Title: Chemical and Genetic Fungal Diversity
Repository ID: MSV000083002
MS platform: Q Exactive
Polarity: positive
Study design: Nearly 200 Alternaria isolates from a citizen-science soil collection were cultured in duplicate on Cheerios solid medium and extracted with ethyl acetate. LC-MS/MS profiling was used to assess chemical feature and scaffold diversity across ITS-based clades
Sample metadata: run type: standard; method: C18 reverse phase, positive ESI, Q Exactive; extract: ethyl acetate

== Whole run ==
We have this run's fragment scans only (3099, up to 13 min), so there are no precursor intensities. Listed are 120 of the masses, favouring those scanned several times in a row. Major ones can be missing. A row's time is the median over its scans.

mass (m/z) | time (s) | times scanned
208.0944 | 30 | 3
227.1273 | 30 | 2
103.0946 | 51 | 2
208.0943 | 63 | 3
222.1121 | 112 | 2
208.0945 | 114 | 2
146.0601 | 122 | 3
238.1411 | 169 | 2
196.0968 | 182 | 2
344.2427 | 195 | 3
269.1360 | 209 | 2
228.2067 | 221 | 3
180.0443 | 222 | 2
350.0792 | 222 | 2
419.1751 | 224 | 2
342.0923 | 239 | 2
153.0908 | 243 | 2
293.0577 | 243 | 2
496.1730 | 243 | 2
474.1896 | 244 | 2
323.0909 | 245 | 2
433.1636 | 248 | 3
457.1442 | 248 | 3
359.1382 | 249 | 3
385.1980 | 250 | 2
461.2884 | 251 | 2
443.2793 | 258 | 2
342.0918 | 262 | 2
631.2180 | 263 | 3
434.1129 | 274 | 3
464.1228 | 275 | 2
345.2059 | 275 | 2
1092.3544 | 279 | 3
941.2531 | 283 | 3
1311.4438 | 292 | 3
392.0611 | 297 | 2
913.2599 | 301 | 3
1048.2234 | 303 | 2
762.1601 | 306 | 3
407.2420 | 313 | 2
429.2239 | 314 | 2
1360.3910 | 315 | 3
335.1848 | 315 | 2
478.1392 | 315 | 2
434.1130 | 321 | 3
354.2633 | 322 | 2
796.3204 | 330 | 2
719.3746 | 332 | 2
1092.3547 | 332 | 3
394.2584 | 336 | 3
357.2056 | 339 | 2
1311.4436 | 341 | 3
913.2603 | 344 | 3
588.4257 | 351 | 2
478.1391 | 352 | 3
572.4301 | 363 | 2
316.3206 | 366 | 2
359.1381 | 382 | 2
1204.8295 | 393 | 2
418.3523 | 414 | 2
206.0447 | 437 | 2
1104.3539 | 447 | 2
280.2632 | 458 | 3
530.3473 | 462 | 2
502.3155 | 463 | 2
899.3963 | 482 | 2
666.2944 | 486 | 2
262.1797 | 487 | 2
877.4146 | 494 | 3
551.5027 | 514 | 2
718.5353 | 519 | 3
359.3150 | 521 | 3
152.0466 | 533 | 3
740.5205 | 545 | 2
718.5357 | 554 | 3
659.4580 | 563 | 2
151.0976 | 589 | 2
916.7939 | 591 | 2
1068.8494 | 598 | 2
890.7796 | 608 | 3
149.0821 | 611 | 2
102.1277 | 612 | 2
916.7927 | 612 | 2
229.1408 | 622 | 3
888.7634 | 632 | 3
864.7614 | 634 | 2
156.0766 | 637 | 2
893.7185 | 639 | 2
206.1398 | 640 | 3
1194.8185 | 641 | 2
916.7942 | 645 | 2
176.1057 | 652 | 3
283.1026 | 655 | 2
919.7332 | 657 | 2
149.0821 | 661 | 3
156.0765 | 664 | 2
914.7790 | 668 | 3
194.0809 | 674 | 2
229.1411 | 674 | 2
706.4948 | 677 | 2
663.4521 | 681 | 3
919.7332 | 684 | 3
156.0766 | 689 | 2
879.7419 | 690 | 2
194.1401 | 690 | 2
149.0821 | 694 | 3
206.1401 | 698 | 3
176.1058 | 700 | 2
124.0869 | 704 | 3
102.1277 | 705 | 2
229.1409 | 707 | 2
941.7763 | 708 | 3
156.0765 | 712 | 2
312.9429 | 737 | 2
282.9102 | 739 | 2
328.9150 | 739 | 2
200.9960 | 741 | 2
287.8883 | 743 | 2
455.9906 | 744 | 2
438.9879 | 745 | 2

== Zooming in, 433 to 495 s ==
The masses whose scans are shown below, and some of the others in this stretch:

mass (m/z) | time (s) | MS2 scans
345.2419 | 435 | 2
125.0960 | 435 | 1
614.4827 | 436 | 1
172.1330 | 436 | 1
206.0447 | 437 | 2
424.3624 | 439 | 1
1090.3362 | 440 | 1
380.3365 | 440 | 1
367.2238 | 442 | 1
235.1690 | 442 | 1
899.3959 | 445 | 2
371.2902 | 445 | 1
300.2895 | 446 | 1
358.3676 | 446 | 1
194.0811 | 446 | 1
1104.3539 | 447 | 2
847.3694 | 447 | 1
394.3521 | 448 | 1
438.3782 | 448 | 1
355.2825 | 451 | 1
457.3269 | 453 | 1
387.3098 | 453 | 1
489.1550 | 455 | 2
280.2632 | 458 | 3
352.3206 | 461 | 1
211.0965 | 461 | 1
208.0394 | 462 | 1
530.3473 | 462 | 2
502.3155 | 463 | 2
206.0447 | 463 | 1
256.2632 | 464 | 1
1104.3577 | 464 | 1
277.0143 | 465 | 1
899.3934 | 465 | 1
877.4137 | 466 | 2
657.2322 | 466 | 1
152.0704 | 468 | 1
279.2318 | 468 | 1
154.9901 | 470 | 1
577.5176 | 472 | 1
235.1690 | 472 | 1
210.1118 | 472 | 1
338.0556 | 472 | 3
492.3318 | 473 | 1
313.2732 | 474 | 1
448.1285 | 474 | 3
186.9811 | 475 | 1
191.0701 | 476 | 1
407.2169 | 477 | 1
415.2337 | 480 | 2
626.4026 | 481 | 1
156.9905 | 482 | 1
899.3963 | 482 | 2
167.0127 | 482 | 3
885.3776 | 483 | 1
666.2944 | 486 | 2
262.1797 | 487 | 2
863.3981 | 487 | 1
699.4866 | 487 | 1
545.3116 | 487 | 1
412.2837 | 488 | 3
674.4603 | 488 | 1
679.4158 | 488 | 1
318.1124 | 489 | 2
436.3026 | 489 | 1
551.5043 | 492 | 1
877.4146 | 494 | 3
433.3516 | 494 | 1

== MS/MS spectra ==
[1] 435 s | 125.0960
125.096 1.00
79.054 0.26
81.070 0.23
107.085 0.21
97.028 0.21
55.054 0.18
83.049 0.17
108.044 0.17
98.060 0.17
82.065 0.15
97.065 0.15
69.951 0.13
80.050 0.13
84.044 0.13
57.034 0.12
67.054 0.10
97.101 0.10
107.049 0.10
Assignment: Mass differences fit H2O to 107.085, C2H4 to 97.065, C3H6 to 83.049, C2H6O to 79.054. By mass alone: 107.085 C8H11+, 97.101 C7H13+, 97.065 C6H9O+, 83.049 C5H7O+, 82.065 C5H8N+, 81.070 C6H9+, 80.050 C5H6N+, 79.054 C6H7+, 67.054 C5H7+, 57.034 C3H5O+, 55.054 C4H7+.

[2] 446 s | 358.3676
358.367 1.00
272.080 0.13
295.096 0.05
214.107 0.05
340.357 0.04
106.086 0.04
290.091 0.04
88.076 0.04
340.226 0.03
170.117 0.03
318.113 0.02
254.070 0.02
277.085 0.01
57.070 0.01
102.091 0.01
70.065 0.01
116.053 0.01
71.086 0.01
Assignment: Ion formula probably C22H48NO2+. The call may need more than this one scan.

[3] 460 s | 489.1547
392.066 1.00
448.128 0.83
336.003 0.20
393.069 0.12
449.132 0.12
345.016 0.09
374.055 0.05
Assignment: Unknown.

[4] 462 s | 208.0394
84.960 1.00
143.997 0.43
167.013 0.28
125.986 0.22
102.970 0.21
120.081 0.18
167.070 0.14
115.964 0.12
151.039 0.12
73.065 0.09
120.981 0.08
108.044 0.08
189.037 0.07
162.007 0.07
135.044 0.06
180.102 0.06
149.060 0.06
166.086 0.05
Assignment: Likely calcium adduct ion: CaC7H10N3O2+. A better scan would help confirm this. Confidence 0.78.

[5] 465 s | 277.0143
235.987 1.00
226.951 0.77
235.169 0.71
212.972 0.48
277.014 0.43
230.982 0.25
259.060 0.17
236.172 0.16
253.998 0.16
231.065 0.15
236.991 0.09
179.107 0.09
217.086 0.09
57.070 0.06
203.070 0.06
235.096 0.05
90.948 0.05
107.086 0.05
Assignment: Likely inorganic or metal-containing ion. A better scan would help confirm this. Confidence 0.78.

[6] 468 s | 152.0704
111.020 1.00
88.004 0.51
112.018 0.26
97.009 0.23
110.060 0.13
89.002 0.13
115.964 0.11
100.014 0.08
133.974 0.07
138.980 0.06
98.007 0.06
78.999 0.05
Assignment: Ion formula probably C8H10NO2+. Some main peaks are unassigned, so the spectrum may be mixed.

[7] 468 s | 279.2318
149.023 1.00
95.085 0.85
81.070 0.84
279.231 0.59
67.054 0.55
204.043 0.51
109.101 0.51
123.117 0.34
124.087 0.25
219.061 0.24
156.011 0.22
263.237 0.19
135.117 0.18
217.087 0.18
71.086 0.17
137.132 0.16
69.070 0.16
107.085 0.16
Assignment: Composition C18H31O2+; not identified further. Confidence 1.00.
Fragment ions: 67.054 C5H7+ | 69.070 C5H9+ | 71.086 C5H11+ | 81.070 C6H9+ | 95.085 C7H11+ | 107.085 C8H11+ | 109.101 C8H13+ | 123.117 C9H15+ | 135.117 C10H15+ | 137.132 C10H17+ | 279.231 C18H31O2+ precursor

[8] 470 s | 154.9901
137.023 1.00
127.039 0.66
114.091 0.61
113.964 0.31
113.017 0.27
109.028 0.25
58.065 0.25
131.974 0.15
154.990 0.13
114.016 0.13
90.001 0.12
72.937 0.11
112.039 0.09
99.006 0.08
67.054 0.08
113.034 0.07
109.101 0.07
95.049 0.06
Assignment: Likely iron adduct ion: FeC4H7N2O+. A better scan would help confirm this. Confidence 0.91.

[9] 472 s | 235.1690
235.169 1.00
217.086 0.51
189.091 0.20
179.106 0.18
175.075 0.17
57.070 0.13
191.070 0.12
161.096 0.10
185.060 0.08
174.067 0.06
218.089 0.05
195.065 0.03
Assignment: Composition C15H23O2+; not identified further. A better scan would help confirm this.

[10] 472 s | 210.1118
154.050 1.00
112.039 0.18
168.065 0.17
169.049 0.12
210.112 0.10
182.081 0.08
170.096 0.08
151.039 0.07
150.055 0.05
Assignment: C11H16NO3+; most likely C11H15NO3 as [M+H]+. No structure assigned. Confidence 0.85.
Fragment ions: 112.039 C5H6NO2+ | 150.055 C8H8NO2+ | 151.039 C8H7O3+ | 154.050 C7H8NO3+ | 168.065 C8H10NO3+ | 182.081 C9H12NO3+ | 210.112 C11H16NO3+ precursor

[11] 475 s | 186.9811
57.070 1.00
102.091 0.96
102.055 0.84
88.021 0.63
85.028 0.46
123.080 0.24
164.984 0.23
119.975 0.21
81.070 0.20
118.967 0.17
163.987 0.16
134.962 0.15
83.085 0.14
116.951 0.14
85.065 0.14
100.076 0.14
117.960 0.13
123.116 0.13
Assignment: Not annotated.

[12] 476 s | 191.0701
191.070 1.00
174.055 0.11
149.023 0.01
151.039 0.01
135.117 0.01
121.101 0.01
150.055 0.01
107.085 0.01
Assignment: Composition C11H11O3+; not identified further. Possibly formed in the source.

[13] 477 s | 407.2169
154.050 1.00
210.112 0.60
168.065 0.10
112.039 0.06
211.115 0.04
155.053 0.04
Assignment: By mass alone: 168.065 C8H10NO3+, 154.050 C7H8NO3+, 112.039 C5H6NO2+.

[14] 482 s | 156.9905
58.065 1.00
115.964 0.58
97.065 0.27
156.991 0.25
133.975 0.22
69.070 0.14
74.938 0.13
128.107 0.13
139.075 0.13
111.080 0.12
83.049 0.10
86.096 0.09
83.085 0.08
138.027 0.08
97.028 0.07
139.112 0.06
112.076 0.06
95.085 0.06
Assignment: Not annotated.

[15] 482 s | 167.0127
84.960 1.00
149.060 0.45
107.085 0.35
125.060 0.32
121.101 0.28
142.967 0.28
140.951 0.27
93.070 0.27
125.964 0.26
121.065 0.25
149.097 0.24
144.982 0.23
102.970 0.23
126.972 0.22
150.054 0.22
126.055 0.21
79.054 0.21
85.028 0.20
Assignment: Likely inorganic or metal-containing ion. A better scan would help confirm this. Confidence 0.78.

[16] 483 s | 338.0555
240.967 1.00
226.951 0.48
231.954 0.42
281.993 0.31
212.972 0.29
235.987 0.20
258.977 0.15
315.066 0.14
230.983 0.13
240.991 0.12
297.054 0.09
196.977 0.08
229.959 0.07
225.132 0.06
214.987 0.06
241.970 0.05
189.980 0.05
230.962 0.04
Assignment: Likely inorganic or metal-containing ion. Confidence 0.80.

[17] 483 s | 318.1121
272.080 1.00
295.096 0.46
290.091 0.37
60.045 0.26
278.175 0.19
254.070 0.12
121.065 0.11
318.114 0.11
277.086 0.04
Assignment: By mass alone: 121.065 C8H9O+, 60.045 C2H6NO+.

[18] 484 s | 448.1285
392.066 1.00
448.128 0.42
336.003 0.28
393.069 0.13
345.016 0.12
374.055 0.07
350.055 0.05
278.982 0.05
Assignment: Likely metal adduct ion. Confidence 0.50.

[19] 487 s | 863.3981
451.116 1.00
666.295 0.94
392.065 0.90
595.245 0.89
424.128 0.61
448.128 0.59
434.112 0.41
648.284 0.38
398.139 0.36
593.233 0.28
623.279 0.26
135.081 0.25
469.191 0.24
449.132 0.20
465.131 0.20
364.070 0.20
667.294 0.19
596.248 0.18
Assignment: By mass alone: 135.081 C9H11O+.

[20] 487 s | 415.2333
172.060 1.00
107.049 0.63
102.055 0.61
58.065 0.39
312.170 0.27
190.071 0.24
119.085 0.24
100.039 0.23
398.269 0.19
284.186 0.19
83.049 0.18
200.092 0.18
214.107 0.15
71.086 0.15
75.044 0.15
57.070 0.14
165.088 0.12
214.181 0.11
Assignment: Likely Tentoxin, CC(C)CC1NC(=O)C(C)N(C)C(=O)CNC(=O)C(=Cc2ccccc2)N(C)C1=O or a close isomer (C22H30N4O4, [M+H]+). Confidence 0.89.
Chance of each structure for C22H30N4O4 [M+H]+: 0.26 Tentoxin, CC(C)CC1NC(=O)C(C)N(C)C(=O)CNC(=O)C(=Cc2ccccc2)N(C)C1=O | 0.04 CC(C)CC1NC(=O)C(=Cc2ccccc2)N(C)C(=O)CNC(=O)C(C)N(C)C1=O | 0.70 none of these
Fragment ions: 57.070 C4H9+ | 58.065 C3H8N+ | 71.086 C5H11+ | 75.044 C3H7O2+ | 83.049 C5H7O+ | 100.039 C4H6NO2+ | 102.055 C4H8NO2+ | 107.049 C7H7O+ | 119.085 C9H11+ | 172.060 C7H10NO4+ | 200.092 C9H14NO4+ | 214.107 C10H16NO4+ | 214.181 C12H24NO2+ | 284.186 C15H26NO4+ | 312.170 C18H22N3O2+

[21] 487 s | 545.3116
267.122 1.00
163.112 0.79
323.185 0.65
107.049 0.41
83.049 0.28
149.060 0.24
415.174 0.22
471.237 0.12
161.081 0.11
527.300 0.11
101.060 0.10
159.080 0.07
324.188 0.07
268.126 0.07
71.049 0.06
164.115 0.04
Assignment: [M+H]+ of C31H44O8, probably CC(C)(C)c1cc(CCC(=O)OCC(CO)(CO)COC(=O)CCc2ccc(O)c(C(C)(C)C)c2)ccc1O. Confidence 0.72. Likely class: Benzene and substituted derivatives.
Chance of each structure for C31H44O8 [M+H]+: 0.72 CC(C)(C)c1cc(CCC(=O)OCC(CO)(CO)COC(=O)CCc2ccc(O)c(C(C)(C)C)c2)ccc1O | 0.28 none of these
Fragment ions: 71.049 C4H7O+ | 83.049 C5H7O+ | 101.060 C5H9O2+ | 107.049 C7H7O+ hydroxybenzyl | 149.060 C9H9O2+ | 159.080 C11H11O+ | 161.081 C7H13O4+ | 163.112 C11H15O+ | 267.122 C14H19O5+ | 323.185 C18H27O5+ | 415.174 C23H27O7+ | 471.237 C27H35O7+ | 527.300 C31H43O7+

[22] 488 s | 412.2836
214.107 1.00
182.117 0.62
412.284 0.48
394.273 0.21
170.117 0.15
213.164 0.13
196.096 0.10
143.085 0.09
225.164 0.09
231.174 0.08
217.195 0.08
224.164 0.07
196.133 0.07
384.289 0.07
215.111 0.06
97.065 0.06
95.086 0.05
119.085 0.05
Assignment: Composition C26H38NO3+; not identified further. Confidence 0.99.
Fragment ions: 95.086 C7H11+ | 97.065 C6H9O+ | 119.085 C9H11+ | 143.085 C11H11+ | 170.117 C9H16NO2+ | 182.117 C10H16NO2+ | 196.096 C10H14NO3+ | 196.133 C11H18NO2+ | 213.164 C16H21+ | 217.195 C16H25+ | 224.164 C13H22NO2+ | 225.164 C17H21+ | 231.174 C16H23O+ | 384.289 C25H38NO2+ | 394.273 C26H36NO2+ | 412.284 C26H38NO3+ precursor

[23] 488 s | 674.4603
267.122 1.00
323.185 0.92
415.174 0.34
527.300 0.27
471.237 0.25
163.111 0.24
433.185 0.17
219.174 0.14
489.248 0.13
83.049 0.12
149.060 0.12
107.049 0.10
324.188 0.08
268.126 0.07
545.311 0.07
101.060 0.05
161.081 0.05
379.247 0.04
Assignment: [M+NH4]+ of C39H60O8, probably CC(C)(C)c1cc(CCC(=O)OCC(CO)(CO)COC(=O)CCc2cc(C(C)(C)C)c(O)c(C(C)(C)C)c2)cc(C(C)(C)C)c1O. Confidence 0.77. Likely class: Benzene and substituted derivatives.
Chance of each structure for C39H60O8 [M+NH4]+: 0.77 CC(C)(C)c1cc(CCC(=O)OCC(CO)(CO)COC(=O)CCc2cc(C(C)(C)C)c(O)c(C(C)(C)C)c2)cc(C(C)(C)C)c1O | 0.23 none of these
Fragment ions: 83.049 C5H7O+ | 101.060 C5H9O2+ | 107.049 C7H7O+ hydroxybenzyl | 149.060 C9H9O2+ | 161.081 C7H13O4+ | 163.111 C11H15O+ | 219.174 C15H23O+ | 267.122 C14H19O5+ | 323.185 C18H27O5+ | 379.247 C22H35O5+ | 433.185 C23H29O8+ | 489.248 C27H37O8+ | 545.311 C31H45O8+

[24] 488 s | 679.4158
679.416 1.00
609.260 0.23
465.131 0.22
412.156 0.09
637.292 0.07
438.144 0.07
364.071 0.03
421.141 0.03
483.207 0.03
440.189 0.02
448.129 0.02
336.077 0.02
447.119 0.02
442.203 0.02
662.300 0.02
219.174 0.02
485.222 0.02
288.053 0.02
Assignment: Comes out with scan 23, and the two masses fit one molecule, C39H60O8, as [M+NH4]+ there and [M+Na]+ here. The ion is then C39H60NaO8+.

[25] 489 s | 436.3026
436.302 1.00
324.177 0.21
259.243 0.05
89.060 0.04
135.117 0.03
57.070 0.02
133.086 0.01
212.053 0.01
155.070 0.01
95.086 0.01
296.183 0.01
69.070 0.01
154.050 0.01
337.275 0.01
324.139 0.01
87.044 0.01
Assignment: By mass alone: 155.070 C8H11O3+, 154.050 C7H8NO3+, 135.117 C10H15+, 133.086 C6H13O3+, 95.086 C7H11+, 89.060 C4H9O2+, 69.070 C5H9+, 57.070 C4H9+. Possible markers: 89.060 (polyethylene glycol unit).

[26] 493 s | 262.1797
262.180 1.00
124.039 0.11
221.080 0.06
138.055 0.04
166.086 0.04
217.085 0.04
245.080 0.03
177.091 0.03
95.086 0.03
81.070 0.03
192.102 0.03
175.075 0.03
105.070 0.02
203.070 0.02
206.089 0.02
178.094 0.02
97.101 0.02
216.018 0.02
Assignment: C16H24NO2+; most likely C16H23NO2 as [M+H]+. No structure assigned. Confidence 0.72.
Chance of each structure for C16H23NO2 [M+H]+: 0.11 deoxy-PF1140, CC1CC(C)C2c3c(ccnc3O)OC(C)C2(C)C1 | 0.06 C=CC1(C)CC(C)CC(C)C1c1c(O)cc[nH]c1=O | 0.83 none of these
Fragment ions: 81.070 C6H9+ | 95.086 C7H11+ | 97.101 C7H13+ | 105.070 C8H9+ | 124.039 C6H6NO2+ | 138.055 C7H8NO2+ | 166.086 C9H12NO2+ | 175.075 C11H11O2+ | 177.091 C11H13O2+ | 192.102 C11H14NO2+ | 262.180 C16H24NO2+ precursor

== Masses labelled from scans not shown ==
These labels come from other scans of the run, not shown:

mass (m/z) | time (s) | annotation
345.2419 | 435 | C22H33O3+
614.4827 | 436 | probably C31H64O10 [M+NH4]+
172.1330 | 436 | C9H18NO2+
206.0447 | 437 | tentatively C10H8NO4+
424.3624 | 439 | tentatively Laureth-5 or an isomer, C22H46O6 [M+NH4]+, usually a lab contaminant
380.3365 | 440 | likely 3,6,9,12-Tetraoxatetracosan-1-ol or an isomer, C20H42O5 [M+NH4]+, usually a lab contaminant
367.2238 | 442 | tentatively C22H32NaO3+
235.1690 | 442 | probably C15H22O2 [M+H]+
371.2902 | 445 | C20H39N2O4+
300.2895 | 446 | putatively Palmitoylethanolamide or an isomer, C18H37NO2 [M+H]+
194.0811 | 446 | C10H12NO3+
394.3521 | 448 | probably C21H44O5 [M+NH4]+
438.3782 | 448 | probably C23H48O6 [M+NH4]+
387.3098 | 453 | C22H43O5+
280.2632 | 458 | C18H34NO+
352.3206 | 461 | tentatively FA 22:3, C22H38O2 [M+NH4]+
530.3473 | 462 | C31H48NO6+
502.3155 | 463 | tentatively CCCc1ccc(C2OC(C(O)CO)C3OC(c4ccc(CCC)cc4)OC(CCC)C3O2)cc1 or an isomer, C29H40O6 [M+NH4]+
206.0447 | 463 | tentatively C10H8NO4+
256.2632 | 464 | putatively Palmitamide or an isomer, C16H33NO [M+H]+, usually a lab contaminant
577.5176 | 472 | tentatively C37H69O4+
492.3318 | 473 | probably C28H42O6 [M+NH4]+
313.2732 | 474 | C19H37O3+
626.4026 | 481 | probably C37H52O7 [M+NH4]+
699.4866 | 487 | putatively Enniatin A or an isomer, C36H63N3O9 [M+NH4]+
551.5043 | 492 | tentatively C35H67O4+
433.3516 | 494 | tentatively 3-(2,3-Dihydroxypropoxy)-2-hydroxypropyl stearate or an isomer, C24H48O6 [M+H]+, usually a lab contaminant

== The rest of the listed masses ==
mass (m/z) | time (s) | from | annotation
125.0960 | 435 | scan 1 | unknown
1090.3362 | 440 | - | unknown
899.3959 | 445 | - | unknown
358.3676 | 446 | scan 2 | tentatively C22H48NO2+
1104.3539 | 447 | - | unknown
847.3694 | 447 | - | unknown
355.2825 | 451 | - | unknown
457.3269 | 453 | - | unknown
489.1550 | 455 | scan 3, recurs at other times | unknown (perhaps background, or a peak's tail)
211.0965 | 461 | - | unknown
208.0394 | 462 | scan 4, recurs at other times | probably a calcium adduct ion (perhaps background, or a peak's tail)
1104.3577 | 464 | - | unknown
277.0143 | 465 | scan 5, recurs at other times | probably an inorganic or metal-containing ion (perhaps background, or a peak's tail)
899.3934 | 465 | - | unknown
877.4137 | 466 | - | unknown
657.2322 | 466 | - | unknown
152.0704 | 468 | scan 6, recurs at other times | tentatively C8H10NO2+ (the spectrum may be mixed) (perhaps background, or a peak's tail)
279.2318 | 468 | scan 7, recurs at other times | C18H31O2+ (perhaps background, or a peak's tail)
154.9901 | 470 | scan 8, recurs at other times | probably an iron adduct ion (perhaps background, or a peak's tail)
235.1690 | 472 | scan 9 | probably C15H23O2+
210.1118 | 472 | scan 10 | probably C11H15NO3 [M+H]+
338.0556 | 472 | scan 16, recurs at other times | probably an inorganic or metal-containing ion (perhaps background, or a peak's tail)
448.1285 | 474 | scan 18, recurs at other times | probably a metal adduct ion (perhaps background, or a peak's tail)
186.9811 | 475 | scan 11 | unknown
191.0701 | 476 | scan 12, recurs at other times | probably C11H11O3+ (perhaps background, or a peak's tail)
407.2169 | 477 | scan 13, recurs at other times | unknown (perhaps background, or a peak's tail)
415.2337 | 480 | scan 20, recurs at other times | likely Tentoxin or an isomer, C22H30N4O4 [M+H]+ (perhaps background, or a peak's tail)
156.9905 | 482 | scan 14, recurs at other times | unknown (perhaps background, or a peak's tail)
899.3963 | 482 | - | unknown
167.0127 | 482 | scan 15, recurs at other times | probably an inorganic or metal-containing ion (perhaps background, or a peak's tail)
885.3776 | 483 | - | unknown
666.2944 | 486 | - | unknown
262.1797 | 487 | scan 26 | probably C16H23NO2 [M+H]+
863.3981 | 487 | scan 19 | unknown
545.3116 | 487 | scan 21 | likely CC(C)(C)c1cc(CCC(=O)OCC(CO)(CO)COC(=O)CCc2ccc(O)c(C(C)(C)C)c2)ccc1O, C31H44O8 [M+H]+, usually a lab contaminant
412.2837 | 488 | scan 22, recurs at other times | C26H38NO3+ (perhaps background, or a peak's tail)
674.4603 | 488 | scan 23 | likely CC(C)(C)c1cc(CCC(=O)OCC(CO)(CO)COC(=O)CCc2cc(C(C)(C)C)c(O)c(C(C)(C)C)c2)cc(C(C)(C)C)c1O, C39H60O8 [M+NH4]+, usually a lab contaminant
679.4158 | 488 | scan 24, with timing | probably [M+Na]+ of the molecule that gives 674.4603 (C39H60O8), usually a lab contaminant
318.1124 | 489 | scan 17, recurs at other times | unknown (perhaps background, or a peak's tail)
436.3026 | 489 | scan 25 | unknown
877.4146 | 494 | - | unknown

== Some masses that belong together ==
- At 488 s, 2 masses probably come from one molecule, likely CC(C)(C)c1cc(CCC(=O)OCC(CO)(CO)COC(=O)CCc2cc(C(C)(C)C)c(O)c(C(C)(C)C)c2)cc(C(C)(C)C)c1O (C39H60O8), usually a lab contaminant: 674.4603 [M+NH4]+ and 679.4158 [M+Na]+.